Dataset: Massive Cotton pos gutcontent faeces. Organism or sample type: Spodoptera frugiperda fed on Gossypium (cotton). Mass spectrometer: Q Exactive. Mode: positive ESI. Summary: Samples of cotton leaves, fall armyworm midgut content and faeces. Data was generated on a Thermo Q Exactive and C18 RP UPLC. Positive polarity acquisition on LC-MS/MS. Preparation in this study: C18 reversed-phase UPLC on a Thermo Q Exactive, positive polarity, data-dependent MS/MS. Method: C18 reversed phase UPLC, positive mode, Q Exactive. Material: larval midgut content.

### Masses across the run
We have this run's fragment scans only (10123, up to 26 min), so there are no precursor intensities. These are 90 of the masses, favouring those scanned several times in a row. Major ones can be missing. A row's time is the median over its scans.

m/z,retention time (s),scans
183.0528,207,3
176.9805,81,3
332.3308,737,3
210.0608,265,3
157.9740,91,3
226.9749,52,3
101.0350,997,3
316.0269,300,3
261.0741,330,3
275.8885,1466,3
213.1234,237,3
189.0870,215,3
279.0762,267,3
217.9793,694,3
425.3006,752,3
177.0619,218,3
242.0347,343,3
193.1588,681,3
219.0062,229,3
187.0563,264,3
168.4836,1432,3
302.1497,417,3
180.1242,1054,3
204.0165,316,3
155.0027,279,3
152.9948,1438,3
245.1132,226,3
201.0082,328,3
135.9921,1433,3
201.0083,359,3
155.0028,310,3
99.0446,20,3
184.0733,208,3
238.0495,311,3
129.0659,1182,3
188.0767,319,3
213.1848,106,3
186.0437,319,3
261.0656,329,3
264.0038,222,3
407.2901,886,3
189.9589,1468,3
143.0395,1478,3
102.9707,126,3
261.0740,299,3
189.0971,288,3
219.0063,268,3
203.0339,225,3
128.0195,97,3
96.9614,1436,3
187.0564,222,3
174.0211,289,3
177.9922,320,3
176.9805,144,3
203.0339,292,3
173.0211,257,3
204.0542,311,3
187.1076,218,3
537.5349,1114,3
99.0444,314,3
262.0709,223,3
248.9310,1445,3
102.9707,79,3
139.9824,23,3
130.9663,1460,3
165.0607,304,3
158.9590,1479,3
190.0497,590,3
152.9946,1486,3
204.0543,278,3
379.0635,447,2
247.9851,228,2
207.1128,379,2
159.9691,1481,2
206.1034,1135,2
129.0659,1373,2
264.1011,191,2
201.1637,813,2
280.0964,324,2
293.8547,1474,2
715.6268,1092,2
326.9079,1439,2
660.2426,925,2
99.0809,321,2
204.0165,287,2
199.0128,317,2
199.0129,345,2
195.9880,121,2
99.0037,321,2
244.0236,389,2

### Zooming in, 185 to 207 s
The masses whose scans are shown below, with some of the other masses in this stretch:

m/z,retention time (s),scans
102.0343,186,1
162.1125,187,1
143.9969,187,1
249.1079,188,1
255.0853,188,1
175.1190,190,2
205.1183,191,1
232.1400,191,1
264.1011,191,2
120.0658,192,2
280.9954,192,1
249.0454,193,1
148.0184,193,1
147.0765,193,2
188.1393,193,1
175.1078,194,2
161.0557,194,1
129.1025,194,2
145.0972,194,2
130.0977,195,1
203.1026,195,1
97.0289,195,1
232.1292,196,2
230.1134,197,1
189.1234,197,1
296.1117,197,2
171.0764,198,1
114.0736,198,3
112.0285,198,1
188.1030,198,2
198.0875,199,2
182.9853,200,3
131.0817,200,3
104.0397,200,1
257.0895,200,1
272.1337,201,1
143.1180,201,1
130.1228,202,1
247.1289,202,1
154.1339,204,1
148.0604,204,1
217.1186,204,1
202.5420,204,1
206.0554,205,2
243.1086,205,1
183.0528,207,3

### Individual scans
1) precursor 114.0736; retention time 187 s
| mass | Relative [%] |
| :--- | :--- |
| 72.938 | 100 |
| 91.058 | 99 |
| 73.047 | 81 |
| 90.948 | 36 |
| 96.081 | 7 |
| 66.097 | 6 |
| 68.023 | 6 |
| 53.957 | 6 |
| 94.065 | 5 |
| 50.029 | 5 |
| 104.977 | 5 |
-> Formula: undetermined. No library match.

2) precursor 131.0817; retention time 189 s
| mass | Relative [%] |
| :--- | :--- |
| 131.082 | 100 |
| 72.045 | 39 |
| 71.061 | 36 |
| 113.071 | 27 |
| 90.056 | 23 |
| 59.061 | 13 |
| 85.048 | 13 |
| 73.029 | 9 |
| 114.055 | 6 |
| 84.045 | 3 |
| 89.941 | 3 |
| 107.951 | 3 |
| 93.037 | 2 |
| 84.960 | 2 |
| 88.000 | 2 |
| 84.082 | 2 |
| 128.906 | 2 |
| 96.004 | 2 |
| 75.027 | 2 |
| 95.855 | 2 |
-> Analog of 3-Guanidinopropionic acid (N=C(N)NCCC(=O)O); mass difference -0.9952, +CH -N. So [M+H]+ of C5H10N2O2. The link is tentative.
Assigned peaks: 131.082 = C5H11N2O2+ precursor | 114.055 = C5H8NO2+ (loss of NH3) | 113.071 = C5H9N2O+ (loss of H2O) | 90.056 = C3H8NO2+ (loss of C2H3N) | 73.029 = C3H5O2+ (loss of C2H6N2) | 72.045 = C3H6NO+ (loss of C2H5NO) | 71.061 = C3H7N2+ (loss of C2H4O2) | 59.061 = C2H7N2+ (loss of C3H4O2)

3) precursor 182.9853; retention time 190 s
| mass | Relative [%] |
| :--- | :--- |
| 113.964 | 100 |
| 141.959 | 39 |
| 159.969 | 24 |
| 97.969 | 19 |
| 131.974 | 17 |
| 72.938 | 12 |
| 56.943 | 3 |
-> Reads as inorganic or metal-containing ion.

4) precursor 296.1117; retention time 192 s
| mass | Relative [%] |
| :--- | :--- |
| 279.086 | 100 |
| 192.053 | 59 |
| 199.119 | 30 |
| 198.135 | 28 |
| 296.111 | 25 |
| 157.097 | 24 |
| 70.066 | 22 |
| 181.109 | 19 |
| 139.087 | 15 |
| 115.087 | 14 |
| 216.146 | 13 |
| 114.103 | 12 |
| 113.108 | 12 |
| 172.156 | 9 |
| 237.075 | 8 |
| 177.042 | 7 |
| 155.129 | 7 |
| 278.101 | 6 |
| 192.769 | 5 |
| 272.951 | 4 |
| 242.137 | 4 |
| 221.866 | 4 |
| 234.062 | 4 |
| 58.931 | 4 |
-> Ion formula probably C8H19N5O5P+.
Assigned peaks: 296.111 = C8H19N5O5P+ precursor | 279.086 = C8H16N4O5P+ (loss of NH3) | 237.075 = C6H14N4O4P+ (loss of C2H5NO) | 216.146 = C8H18N5O2+ (loss of HPO3) | 199.119 = C8H15N4O2+ (loss of H4NO3P) | 198.135 = C8H16N5O+ (loss of H3PO4) | 192.053 = C5H11N3O3P+ | 172.156 = C7H18N5+ | 157.097 = C7H13N2O2+ | 155.129 = C7H15N4+ | 139.087 = C7H11N2O+ | 115.087 = C5H11N2O+ | 114.103 = C5H12N3+ | 113.108 = C6H13N2+ | 70.066 = C4H8N+
Possible structures for C8H18N5O5P [M+H]+ (probability): CC(=O)NC(CCCNC(=N)NP(=O)(O)O)C(N)=O (in silico), p=0.13 | none of these, p=0.87

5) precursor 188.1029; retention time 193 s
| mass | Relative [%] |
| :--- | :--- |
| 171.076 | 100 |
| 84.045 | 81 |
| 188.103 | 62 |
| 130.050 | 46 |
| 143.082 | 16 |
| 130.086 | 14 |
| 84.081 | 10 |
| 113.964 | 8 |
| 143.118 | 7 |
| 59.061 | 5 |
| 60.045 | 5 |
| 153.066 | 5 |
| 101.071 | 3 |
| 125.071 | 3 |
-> C7H14N3O3+; most likely C7H13N3O3 as [M+H]+. No structure assigned. Class: Carboxylic acids and derivatives.
Assigned peaks: 188.103 = C7H14N3O3+ precursor | 171.076 = C7H11N2O3+ (loss of NH3) | 153.066 = C7H9N2O2+ (loss of H2O + NH3) | 143.082 = C6H11N2O2+ (loss of CH3NO) | 130.086 = C6H12NO2+ (loss of CH2N2O) | 130.050 = C5H8NO3+ (loss of C2H6N2) | 84.081 = C5H10N+ | 84.045 = C4H6NO+ | 60.045 = C2H6NO+ | 59.061 = C2H7N2+
Possible structures for C7H13N3O3 [M+H]+ (probability): CC(=N)NC(=O)CCC(N)C(=O)O (in silico), p=0.13 | CC(=O)NC(CCC(=N)N)C(=O)O (in silico), p=0.05 | 5-amino-2-(1-aminoethylideneamino)-5-oxopentanoic acid, CC(N)=NC(CCC(N)=O)C(=O)O, p=0.05 | none of these, p=0.77

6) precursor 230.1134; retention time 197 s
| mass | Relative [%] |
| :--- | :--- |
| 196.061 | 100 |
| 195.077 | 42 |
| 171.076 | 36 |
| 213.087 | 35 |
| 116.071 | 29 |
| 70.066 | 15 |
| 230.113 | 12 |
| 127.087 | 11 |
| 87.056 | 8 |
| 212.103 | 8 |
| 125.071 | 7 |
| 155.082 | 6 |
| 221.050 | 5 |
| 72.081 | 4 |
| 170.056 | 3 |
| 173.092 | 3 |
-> C9H16N3O4+; most likely C9H15N3O4 as [M+H]+. No structure assigned.
Assigned peaks: 230.113 = C9H16N3O4+ precursor | 213.087 = C9H13N2O4+ (loss of NH3) | 212.103 = C9H14N3O3+ (loss of H2O) | 195.077 = C9H11N2O3+ (loss of H2O + NH3) | 171.076 = C7H11N2O3+ (loss of C2H5NO) | 155.082 = C7H11N2O2+ (loss of C2H5NO2) | 127.087 = C6H11N2O+ | 125.071 = C6H9N2O+ | 116.071 = C5H10NO2+ | 87.056 = C3H7N2O+ | 70.066 = C4H8N+
Possible structures for C9H15N3O4 [M+H]+ (probability): asparagylproline, NC(=O)CC(N)C(=O)N1CCCC1C(=O)O, p=0.58 | none of these, p=0.42

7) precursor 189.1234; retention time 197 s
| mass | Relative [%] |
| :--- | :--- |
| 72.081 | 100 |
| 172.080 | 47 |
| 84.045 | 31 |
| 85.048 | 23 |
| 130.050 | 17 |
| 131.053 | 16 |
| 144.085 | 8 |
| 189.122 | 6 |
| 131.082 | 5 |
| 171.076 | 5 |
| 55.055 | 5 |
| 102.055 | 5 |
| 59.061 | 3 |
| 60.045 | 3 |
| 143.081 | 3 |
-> C8H17N2O3+; most likely C8H16N2O3 as [M+H]+. No structure assigned.
Assigned peaks: 189.122 = C8H17N2O3+ precursor | 131.082 = C5H11N2O2+ (loss of C3H6O) | 130.050 = C5H8NO3+ (loss of C3H9N) | 102.055 = C4H8NO2+ (loss of C4H9NO) | 84.045 = C4H6NO+ | 72.081 = C4H10N+ | 55.055 = C4H7+

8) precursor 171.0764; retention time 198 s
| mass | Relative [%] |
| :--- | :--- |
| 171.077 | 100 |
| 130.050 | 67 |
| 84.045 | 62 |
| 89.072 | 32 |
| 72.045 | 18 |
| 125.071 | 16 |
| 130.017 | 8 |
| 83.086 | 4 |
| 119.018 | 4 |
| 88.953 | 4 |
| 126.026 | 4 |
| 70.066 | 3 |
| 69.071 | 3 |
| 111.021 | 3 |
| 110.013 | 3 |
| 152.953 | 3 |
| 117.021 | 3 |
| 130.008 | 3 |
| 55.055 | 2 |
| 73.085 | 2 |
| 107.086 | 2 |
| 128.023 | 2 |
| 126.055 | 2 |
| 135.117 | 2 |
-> Appears at about the same time as scan 5, and the two masses fit one molecule, C7H13N3O3, as [M+H]+ there and [M+H-NH3]+ here. So this ion is probably C7H11N2O3+.
Assigned peaks: 171.077 = C7H11N2O3+ precursor | 130.050 = C5H8NO3+ (loss of C2H3N) | 125.071 = C6H9N2O+ (loss of CH2O2) | 89.072 = C3H9N2O+ (loss of C4H2O2) | 84.045 = C4H6NO+ (loss of C3H5NO2) | 83.086 = C6H11+ (loss of CN2O3) | 72.045 = C3H6NO+ (loss of C4H5NO2) | 70.066 = C4H8N+ | 69.071 = C5H9+

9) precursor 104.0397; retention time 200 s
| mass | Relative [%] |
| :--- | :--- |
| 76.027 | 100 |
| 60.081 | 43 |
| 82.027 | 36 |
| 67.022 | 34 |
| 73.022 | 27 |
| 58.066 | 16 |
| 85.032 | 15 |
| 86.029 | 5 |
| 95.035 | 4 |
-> Small ions: 58.066 C3H8N+. Formula: undetermined. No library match.

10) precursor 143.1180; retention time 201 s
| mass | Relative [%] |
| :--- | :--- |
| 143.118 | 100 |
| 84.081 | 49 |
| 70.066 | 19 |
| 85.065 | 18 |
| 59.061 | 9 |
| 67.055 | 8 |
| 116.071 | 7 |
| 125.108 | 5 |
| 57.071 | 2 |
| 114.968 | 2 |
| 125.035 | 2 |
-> The ion is C7H15N2O+.
Assigned peaks: 143.118 = C7H15N2O+ precursor | 125.108 = C7H13N2+ (loss of H2O) | 85.065 = C5H9O+ (loss of C2H6N2) | 84.081 = C5H10N+ (loss of C2H5NO) | 70.066 = C4H8N+ (loss of C3H7NO) | 67.055 = C5H7+ (loss of C2H8N2O) | 59.061 = C2H7N2+ (loss of C5H8O) | 57.071 = C4H9+ (loss of C3H6N2O)

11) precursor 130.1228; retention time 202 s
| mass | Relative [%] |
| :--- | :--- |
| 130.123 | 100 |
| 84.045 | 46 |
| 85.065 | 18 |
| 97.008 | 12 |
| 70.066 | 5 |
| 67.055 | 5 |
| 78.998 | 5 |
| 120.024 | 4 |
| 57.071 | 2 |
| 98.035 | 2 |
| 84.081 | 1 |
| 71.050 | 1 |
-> Ion formula probably C7H16NO+.

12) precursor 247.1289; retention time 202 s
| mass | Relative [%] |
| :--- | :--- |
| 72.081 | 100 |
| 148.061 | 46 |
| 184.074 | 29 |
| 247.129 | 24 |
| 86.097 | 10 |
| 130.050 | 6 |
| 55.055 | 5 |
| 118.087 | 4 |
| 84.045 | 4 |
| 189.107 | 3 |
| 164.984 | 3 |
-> [M+H]+ of C10H18N2O5. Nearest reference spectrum Val-Glu, CC(C)C(N)C(=O)NC(CCC(=O)O)C(=O)O; the fit is partial, so an isomer is as likely.
Assigned peaks: 247.129 = C10H19N2O5+ precursor | 148.061 = C5H10NO4+ (loss of C5H9NO) | 130.050 = C5H8NO3+ | 84.045 = C4H6NO+ | 72.081 = C4H10N+ | 55.055 = C4H7+

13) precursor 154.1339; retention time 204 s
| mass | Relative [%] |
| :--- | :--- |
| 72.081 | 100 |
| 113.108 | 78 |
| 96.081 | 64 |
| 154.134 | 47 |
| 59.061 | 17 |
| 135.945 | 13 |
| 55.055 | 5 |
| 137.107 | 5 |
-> The ion is C8H16N3+.
Assigned peaks: 154.134 = C8H16N3+ precursor | 137.107 = C8H13N2+ (loss of NH3) | 113.108 = C6H13N2+ (loss of C2H3N) | 96.081 = C6H10N+ (loss of C2H6N2) | 72.081 = C4H10N+ (loss of C4H6N2) | 59.061 = C2H7N2+ (loss of C6H9N) | 55.055 = C4H7+ (loss of C4H9N3)

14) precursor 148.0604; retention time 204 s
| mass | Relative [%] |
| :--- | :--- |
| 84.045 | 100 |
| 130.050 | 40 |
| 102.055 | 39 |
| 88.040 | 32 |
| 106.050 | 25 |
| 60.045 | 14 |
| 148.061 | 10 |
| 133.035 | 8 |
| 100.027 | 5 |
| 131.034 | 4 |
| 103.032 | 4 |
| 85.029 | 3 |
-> The ion is C5H10NO4+. Possibly formed in the source.
Assigned peaks: 148.061 = C5H10NO4+ precursor | 131.034 = C5H7O4+ (loss of NH3) | 130.050 = C5H8NO3+ (loss of H2O) | 106.050 = C3H8NO3+ (loss of C2H2O) | 102.055 = C4H8NO2+ (loss of CH2O2) | 88.040 = C3H6NO2+ (loss of C2H4O2) | 84.045 = C4H6NO+ (loss of CH2O2 + H2O) | 60.045 = C2H6NO+ (loss of C3H4O3)

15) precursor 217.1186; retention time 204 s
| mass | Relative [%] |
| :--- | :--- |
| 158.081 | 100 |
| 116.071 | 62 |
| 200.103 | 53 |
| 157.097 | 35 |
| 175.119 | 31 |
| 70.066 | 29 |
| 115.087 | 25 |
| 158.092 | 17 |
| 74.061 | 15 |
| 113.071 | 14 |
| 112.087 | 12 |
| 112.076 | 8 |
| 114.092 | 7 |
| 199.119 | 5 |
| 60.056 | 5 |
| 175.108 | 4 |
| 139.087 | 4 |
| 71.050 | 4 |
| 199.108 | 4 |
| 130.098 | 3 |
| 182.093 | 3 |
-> C9H17N2O4+; most likely C9H16N2O4 as [M+H]+. No structure assigned.
Assigned peaks: 175.108 = C7H15N2O3+ (loss of C2H2O) | 158.081 = C7H12NO3+ (loss of C2H5NO) | 157.097 = C7H13N2O2+ (loss of C2H4O2) | 116.071 = C5H10NO2+ | 115.087 = C5H11N2O+ | 114.092 = C6H12NO+ | 113.071 = C5H9N2O+ | 112.076 = C6H10NO+ | 74.061 = C3H8NO+ | 70.066 = C4H8N+
Possible structures for C9H16N2O4 [M+H]+ (probability): 2,5-Bis(acetylamino)pentanoic acid, CC(=O)NCCCC(NC(C)=O)C(=O)O, p=0.12 | 5-amino-2-(diacetylamino)pentanoic acid, CC(=O)N(C(C)=O)C(CCCN)C(=O)O, p=0.04 | none of these, p=0.84

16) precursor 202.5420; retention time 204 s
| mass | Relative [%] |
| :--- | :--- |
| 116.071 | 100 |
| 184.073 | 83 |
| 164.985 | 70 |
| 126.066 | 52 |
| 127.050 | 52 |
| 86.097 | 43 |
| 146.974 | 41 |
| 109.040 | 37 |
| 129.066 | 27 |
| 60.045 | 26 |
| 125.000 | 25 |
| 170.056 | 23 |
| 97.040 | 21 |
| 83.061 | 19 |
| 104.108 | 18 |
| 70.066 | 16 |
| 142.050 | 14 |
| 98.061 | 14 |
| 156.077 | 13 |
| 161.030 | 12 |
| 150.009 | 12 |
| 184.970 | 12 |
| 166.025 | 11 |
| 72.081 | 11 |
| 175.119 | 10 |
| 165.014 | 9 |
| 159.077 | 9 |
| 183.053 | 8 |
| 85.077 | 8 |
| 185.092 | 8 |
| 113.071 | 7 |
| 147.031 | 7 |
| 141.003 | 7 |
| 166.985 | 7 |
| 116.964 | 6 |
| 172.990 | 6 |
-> Formula: undetermined. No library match.

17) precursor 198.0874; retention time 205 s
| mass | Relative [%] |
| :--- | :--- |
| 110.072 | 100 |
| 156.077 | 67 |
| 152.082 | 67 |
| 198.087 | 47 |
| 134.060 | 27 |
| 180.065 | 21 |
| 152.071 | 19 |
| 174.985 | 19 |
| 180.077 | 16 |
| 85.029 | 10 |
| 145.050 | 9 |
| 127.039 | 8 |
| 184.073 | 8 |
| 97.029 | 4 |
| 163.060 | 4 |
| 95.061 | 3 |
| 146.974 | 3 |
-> Neutral formula C8H11N3O3 ([M+H]+); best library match N-Acetylhistidine, SMILES N(C(C)=O)C(Cc1c[nH]cn1)C(=O)O.
Assigned peaks: 198.087 = C8H12N3O3+ precursor | 180.077 = C8H10N3O2+ (loss of H2O) | 156.077 = C6H10N3O2+ (loss of C2H2O) | 152.082 = C7H10N3O+ (loss of CH2O2) | 127.039 = C6H7O3+ (loss of C2H5N3) | 110.072 = C5H8N3+ histidine immonium | 97.029 = C5H5O2+ | 95.061 = C5H7N2+ | 85.029 = C4H5O2+

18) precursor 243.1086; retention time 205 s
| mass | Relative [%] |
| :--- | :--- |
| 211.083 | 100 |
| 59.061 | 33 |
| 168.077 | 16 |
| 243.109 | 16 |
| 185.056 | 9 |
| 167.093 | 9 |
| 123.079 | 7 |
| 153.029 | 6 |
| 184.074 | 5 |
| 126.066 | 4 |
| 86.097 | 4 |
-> The ion is C9H15N4O4+.
Assigned peaks: 243.109 = C9H15N4O4+ precursor | 211.083 = C8H11N4O3+ (loss of CH4O) | 185.056 = C7H9N2O4+ (loss of C2H6N2) | 168.077 = C7H10N3O2+ (loss of C2H5NO2) | 167.093 = C7H11N4O+ (loss of C2H4O3) | 153.029 = C6H5N2O3+ (loss of C3H10N2O) | 59.061 = C2H7N2+

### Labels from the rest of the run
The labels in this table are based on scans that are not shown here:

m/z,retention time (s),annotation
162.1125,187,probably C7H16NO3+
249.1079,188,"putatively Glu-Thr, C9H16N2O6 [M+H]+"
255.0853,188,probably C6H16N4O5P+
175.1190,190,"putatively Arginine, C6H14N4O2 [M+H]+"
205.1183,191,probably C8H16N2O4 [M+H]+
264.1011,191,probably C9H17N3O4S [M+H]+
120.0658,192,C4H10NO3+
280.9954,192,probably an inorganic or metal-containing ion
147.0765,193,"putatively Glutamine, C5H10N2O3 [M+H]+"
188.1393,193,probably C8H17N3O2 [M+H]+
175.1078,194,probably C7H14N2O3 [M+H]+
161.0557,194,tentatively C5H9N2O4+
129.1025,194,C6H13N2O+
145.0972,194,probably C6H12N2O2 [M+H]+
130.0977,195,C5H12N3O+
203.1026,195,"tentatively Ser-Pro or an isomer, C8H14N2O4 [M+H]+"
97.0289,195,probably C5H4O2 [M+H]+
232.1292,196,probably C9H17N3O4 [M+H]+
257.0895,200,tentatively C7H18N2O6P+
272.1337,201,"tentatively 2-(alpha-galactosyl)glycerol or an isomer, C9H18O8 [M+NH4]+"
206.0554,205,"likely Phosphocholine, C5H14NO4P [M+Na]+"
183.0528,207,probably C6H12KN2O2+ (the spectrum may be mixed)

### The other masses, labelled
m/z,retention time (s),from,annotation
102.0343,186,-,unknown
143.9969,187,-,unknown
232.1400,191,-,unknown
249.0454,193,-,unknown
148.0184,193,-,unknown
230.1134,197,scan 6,probably C9H15N3O4 [M+H]+
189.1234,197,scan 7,probably C8H16N2O3 [M+H]+
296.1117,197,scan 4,tentatively C8H19N5O5P+
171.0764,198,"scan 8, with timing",probably [M+H-NH3]+ of the molecule that gives 188.1030 (C7H13N3O3)
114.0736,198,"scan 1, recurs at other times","unknown (perhaps background, or a peak's tail)"
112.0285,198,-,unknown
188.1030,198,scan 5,probably C7H13N3O3 [M+H]+
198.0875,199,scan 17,"putatively N-Acetylhistidine, C8H11N3O3 [M+H]+"
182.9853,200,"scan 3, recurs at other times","probably an inorganic or metal-containing ion (perhaps background, or a peak's tail)"
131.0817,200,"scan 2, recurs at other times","probably C5H10N2O2 [M+H]+ (perhaps background, or a peak's tail)"
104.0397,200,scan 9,unknown
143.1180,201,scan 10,C7H15N2O+
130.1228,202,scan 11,tentatively C7H16NO+
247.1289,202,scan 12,"tentatively Val-Glu or an isomer, C10H18N2O5 [M+H]+"
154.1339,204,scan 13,C8H16N3+
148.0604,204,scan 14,C5H10NO4+
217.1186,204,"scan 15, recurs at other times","probably C9H16N2O4 [M+H]+ (perhaps background, or a peak's tail)"
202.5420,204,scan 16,unknown
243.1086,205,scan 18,C9H15N4O4+

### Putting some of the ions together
- At 198 s, 2 masses probably come from one molecule, C7H13N3O3: 188.1030 [M+H]+ and 171.0764 [M+H-NH3]+.